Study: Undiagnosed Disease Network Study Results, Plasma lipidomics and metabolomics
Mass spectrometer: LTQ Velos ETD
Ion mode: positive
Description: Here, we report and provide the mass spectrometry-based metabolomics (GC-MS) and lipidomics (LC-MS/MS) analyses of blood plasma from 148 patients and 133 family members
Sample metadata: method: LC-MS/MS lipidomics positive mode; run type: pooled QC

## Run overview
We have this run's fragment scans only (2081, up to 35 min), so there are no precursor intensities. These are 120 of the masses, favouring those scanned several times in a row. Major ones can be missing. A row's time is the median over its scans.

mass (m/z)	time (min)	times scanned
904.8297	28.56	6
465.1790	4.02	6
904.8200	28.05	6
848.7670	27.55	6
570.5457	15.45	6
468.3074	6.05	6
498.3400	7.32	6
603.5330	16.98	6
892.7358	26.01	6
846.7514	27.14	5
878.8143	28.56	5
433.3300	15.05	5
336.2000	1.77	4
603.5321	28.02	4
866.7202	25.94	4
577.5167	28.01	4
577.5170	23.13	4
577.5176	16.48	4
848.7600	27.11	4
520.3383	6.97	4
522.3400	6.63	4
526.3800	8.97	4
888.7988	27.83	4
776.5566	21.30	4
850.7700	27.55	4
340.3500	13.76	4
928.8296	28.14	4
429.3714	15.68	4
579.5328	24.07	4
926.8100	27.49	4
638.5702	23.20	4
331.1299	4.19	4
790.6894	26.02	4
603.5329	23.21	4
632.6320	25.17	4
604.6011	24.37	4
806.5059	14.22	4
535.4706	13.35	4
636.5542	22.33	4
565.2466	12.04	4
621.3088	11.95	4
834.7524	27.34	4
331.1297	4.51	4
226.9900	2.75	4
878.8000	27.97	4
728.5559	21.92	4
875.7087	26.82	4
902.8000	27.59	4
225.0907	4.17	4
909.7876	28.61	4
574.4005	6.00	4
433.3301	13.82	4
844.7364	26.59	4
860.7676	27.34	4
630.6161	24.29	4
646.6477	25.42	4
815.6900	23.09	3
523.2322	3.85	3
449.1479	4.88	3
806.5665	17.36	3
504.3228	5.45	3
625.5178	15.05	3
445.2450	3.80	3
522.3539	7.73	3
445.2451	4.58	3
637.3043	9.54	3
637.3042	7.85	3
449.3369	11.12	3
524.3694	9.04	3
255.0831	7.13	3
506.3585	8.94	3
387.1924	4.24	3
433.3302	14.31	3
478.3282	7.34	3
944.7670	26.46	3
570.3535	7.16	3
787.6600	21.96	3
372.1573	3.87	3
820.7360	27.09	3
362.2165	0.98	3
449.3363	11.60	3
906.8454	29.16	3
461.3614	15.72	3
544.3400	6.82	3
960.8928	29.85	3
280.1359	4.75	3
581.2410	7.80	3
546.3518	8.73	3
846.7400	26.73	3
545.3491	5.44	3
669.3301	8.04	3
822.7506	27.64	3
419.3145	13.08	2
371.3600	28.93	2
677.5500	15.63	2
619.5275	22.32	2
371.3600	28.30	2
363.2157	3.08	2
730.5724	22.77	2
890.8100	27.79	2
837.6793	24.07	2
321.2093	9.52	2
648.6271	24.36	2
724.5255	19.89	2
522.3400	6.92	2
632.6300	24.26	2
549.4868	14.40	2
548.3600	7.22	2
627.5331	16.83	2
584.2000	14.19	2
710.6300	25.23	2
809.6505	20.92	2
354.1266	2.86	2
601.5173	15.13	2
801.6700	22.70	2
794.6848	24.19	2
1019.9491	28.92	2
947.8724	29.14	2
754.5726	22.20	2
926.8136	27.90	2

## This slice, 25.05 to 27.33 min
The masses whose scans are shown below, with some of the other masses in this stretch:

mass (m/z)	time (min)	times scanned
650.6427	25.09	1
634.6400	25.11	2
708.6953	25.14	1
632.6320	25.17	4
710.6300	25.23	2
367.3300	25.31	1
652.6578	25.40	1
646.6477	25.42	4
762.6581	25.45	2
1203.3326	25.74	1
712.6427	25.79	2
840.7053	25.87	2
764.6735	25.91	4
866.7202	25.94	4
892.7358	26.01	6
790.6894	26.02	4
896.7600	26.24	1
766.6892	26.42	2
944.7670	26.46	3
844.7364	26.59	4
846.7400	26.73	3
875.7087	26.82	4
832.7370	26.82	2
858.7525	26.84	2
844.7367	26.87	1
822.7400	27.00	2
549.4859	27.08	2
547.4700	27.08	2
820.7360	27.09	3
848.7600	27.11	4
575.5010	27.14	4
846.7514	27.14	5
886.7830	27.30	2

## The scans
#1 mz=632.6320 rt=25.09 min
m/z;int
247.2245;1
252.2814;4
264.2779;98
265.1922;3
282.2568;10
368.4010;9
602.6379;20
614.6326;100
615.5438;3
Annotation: Tentative composition C42H82NO2+. This scan alone may not settle the call. Some main peaks are unassigned, so the spectrum may be mixed.

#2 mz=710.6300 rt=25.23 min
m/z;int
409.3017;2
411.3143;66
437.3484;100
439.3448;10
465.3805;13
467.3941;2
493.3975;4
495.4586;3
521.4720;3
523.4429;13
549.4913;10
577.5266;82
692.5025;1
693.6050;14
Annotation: Tentative composition C43H84NO6+. This scan alone may not settle the call.

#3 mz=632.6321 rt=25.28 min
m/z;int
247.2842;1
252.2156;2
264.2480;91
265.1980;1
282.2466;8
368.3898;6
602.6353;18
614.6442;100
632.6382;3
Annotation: Composition C42H82NO2+; not identified further. This scan alone may not settle the call. Some main peaks are unassigned, so the spectrum may be mixed.

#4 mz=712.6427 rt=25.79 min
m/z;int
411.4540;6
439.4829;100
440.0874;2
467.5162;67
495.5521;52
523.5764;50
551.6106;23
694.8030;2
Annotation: Tentative composition C43H86NO6+.

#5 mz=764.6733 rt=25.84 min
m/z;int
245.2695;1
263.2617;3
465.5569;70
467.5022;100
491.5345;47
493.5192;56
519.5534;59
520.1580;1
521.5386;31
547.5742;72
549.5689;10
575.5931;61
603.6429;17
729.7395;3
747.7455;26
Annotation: Composition C47H90NO6+; not identified further. This scan alone may not settle the call.

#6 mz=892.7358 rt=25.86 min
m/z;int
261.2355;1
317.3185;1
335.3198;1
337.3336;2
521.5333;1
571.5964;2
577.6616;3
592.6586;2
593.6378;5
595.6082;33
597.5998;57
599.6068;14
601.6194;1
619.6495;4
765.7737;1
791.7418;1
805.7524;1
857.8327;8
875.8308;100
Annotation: Tentative composition C57H98NO6+.

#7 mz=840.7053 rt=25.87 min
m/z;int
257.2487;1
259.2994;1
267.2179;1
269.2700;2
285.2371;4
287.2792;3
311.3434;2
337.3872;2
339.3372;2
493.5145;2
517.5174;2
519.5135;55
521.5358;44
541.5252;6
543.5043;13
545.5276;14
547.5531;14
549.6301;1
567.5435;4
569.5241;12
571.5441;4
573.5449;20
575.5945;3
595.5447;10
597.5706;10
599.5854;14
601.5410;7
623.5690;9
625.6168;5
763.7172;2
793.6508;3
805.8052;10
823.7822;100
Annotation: Tentative composition C53H94NO6+.

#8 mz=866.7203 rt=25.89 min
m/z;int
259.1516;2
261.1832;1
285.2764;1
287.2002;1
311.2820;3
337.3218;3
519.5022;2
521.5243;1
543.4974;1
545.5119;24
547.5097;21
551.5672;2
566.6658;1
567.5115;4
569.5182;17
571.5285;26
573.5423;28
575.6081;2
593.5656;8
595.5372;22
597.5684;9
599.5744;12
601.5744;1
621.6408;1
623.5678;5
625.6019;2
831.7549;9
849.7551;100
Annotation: Tentative composition C55H96NO6+.

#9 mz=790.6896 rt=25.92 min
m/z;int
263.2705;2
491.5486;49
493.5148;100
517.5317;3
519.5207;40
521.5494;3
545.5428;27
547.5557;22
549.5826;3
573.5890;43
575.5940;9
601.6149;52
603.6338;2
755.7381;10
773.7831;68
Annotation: Tentative composition C49H92NO6+.

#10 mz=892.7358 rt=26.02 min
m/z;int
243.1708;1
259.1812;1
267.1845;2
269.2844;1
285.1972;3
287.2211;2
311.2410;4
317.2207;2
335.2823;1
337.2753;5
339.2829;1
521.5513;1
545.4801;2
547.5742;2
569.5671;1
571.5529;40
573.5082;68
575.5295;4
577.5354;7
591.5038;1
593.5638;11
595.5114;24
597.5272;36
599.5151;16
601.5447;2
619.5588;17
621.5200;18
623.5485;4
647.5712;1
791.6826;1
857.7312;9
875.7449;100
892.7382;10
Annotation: Tentative composition C57H98NO6+. This scan alone may not settle the call.

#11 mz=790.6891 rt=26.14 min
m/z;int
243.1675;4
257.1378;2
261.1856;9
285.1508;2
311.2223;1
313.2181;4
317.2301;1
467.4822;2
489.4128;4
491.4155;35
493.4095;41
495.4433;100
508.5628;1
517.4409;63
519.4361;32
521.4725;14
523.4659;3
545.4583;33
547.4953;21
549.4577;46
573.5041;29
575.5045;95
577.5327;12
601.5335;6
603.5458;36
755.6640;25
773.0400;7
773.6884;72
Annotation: Tentative composition C49H92NO6+.

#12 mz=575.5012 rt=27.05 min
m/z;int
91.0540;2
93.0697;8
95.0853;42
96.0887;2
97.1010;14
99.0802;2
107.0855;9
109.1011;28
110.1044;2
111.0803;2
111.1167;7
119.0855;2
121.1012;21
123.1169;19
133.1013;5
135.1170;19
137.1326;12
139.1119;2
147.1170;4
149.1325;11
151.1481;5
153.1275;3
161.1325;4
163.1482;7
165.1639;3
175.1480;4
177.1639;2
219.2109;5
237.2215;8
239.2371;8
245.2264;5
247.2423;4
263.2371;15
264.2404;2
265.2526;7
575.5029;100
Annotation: Composition C37H67O4+; not identified further. Confidence 0.99. Likely class: Glycerolipids.
Peak assignments:
91.0540 C7H7+
93.0697 C7H9+
95.0853 C7H11+
97.1010 C7H13+
99.0802 C6H11O+
107.0855 C8H11+
109.1011 C8H13+
111.0803 C7H11O+
111.1167 C8H15+
119.0855 C9H11+
121.1012 C9H13+
123.1169 C9H15+
133.1013 C10H13+
135.1170 C10H15+
137.1326 C10H17+
139.1119 C9H15O+
147.1170 C11H15+
149.1325 C11H17+
151.1481 C11H19+
153.1275 C10H17O+
161.1325 C12H17+
163.1482 C12H19+
165.1639 C12H21+
175.1480 C13H19+
177.1639 C13H21+
219.2109 C16H27+
237.2215 C16H29O+
239.2371 C16H31O+
245.2264 C18H29+
247.2423 C18H31+
263.2371 C18H31O+
265.2526 C18H33O+
575.5029 precursor

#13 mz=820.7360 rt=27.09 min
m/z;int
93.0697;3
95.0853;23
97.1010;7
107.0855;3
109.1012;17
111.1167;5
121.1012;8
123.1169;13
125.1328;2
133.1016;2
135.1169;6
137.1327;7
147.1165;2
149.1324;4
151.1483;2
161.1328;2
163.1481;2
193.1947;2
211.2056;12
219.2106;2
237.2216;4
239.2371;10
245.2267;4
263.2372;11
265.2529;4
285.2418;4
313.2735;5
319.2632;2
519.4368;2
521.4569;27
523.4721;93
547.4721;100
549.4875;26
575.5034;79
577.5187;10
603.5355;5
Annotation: triacylglycerol; TG 48:2; C51H94O6; [M+NH4]+.
Peak assignments:
95.0853 C7H11+
97.1010 C7H13+
109.1012 C8H13+
111.1167 C8H15+
121.1012 C9H13+
123.1169 C9H15+
135.1169 C10H15+
137.1327 C10H17+
211.2056 C14H27O+
239.2371 C16H31O+
245.2267 C18H29+
263.2372 C18H31O+
313.2735 C19H37O3+
521.4569 C33H61O4+
523.4721 C33H63O4+
547.4721 C35H63O4+
549.4875 C35H65O4+
575.5034 C37H67O4+
577.5187 C37H69O4+
603.5355 C39H71O4+

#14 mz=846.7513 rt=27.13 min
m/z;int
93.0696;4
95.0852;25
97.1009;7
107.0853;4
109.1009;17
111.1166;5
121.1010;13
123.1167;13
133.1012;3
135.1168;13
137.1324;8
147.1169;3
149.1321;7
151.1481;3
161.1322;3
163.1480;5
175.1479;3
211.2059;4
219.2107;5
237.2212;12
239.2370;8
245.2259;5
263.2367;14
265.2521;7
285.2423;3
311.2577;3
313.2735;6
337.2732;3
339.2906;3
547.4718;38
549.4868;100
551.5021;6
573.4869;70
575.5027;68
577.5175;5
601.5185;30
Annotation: Lipid: TG 50:3 (C53H96O6, [M+NH4]+).
Peak assignments:
93.0696 C7H9+
95.0852 C7H11+
97.1009 C7H13+
107.0853 C8H11+
109.1009 C8H13+
111.1166 C8H15+
121.1010 C9H13+
123.1167 C9H15+
135.1168 C10H15+
137.1324 C10H17+
149.1321 C11H17+
163.1480 C12H19+
211.2059 C14H27O+
219.2107 C16H27+
237.2212 C16H29O+
239.2370 C16H31O+
245.2259 C18H29+
263.2367 C18H31O+
265.2521 C18H33O+
313.2735 C19H37O3+
547.4718 C35H63O4+
549.4868 C35H65O4+
551.5021 C35H67O4+
573.4869 C37H65O4+
575.5027 C37H67O4+
577.5175 C37H69O4+
601.5185 C39H69O4+

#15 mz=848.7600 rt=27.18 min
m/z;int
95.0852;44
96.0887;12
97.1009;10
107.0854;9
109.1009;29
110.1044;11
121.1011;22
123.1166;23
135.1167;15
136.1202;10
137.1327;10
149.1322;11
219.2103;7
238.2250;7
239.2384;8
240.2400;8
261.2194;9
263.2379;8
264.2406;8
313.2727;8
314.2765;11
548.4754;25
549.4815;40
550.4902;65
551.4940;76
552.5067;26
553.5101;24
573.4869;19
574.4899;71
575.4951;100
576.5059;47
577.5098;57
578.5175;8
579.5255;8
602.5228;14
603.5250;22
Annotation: Composition C53H100NO6+; not identified further. What was isolated is the M+2 isotope of that ion.

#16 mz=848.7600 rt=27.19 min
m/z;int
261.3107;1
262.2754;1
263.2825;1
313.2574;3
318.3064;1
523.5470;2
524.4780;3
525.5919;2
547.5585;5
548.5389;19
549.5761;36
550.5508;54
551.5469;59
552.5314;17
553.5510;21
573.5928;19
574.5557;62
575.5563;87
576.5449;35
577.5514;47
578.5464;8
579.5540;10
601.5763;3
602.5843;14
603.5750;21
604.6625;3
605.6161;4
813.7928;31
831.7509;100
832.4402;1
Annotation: Tentative composition C53H100NO6+. What was isolated is the M+2 isotope of that ion.

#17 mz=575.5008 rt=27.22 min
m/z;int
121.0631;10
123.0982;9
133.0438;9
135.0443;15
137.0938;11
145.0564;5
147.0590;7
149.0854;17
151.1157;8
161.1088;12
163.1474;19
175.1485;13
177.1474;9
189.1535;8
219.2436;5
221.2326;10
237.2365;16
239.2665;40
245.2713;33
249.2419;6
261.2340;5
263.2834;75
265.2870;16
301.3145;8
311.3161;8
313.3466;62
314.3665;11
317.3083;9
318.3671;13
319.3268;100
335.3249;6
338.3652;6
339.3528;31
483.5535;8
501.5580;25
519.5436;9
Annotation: Composition C37H67O4+; not identified further. This scan alone may not settle the call. Some main peaks are unassigned, so the spectrum may be mixed.

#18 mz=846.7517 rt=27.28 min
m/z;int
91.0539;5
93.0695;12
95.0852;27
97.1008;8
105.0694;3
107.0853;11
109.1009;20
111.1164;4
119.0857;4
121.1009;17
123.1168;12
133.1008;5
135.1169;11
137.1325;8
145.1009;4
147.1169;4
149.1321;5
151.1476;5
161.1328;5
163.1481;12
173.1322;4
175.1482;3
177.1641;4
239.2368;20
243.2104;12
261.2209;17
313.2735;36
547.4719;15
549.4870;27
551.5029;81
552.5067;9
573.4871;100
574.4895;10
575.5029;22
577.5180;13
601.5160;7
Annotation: triacylglycerol; TG 50:3; C53H96O6; [M+NH4]+.
Peak assignments:
91.0539 C7H7+
93.0695 C7H9+
95.0852 C7H11+
97.1008 C7H13+
107.0853 C8H11+
109.1009 C8H13+
119.0857 C9H11+
121.1009 C9H13+
123.1168 C9H15+
133.1008 C10H13+
135.1169 C10H15+
137.1325 C10H17+
147.1169 C11H15+
149.1321 C11H17+
151.1476 C11H19+
161.1328 C12H17+
163.1481 C12H19+
177.1641 C13H21+
239.2368 C16H31O+
243.2104 C18H27+
261.2209 C18H29O+
313.2735 C19H37O3+
547.4719 C35H63O4+
549.4870 C35H65O4+
551.5029 C35H67O4+
573.4871 C37H65O4+
575.5029 C37H67O4+
577.5180 C37H69O4+

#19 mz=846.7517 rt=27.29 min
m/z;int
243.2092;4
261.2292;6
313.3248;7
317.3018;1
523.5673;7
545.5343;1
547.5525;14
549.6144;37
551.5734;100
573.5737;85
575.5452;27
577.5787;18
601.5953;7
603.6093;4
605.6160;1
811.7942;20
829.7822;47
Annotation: Tentative composition C53H100NO6+. This scan alone may not settle the call.

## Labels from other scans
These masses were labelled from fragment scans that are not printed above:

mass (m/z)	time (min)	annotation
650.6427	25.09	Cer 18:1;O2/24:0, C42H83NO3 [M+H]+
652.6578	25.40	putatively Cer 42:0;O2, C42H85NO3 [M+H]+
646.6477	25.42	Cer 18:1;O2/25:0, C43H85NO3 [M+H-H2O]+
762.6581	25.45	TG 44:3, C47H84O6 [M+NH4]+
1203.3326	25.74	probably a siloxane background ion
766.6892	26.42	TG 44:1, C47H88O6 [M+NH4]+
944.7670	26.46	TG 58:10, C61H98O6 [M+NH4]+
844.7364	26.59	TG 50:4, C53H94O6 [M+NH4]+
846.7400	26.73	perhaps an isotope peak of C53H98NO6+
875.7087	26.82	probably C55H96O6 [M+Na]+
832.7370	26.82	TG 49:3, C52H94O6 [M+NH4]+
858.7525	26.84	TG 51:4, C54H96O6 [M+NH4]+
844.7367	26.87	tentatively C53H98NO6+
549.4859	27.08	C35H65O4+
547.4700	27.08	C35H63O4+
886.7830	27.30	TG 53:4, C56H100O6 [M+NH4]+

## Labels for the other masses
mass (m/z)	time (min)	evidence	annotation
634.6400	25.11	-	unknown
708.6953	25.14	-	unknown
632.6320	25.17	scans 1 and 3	tentatively C42H82NO2+ (the spectrum may be mixed)
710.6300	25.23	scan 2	tentatively C43H84NO6+
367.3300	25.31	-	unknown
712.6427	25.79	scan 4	tentatively C43H86NO6+
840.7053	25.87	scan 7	tentatively C53H94NO6+
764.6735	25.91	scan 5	probably C47H90NO6+
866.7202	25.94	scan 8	tentatively C55H96NO6+
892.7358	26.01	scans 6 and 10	tentatively C57H98NO6+
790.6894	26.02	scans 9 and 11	tentatively C49H92NO6+
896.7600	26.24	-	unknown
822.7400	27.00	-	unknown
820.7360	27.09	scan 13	TG 48:2, C51H94O6 [M+NH4]+
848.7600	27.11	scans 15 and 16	perhaps an isotope peak of C53H100NO6+
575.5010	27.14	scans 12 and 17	C37H67O4+
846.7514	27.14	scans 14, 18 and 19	TG 50:3, C53H96O6 [M+NH4]+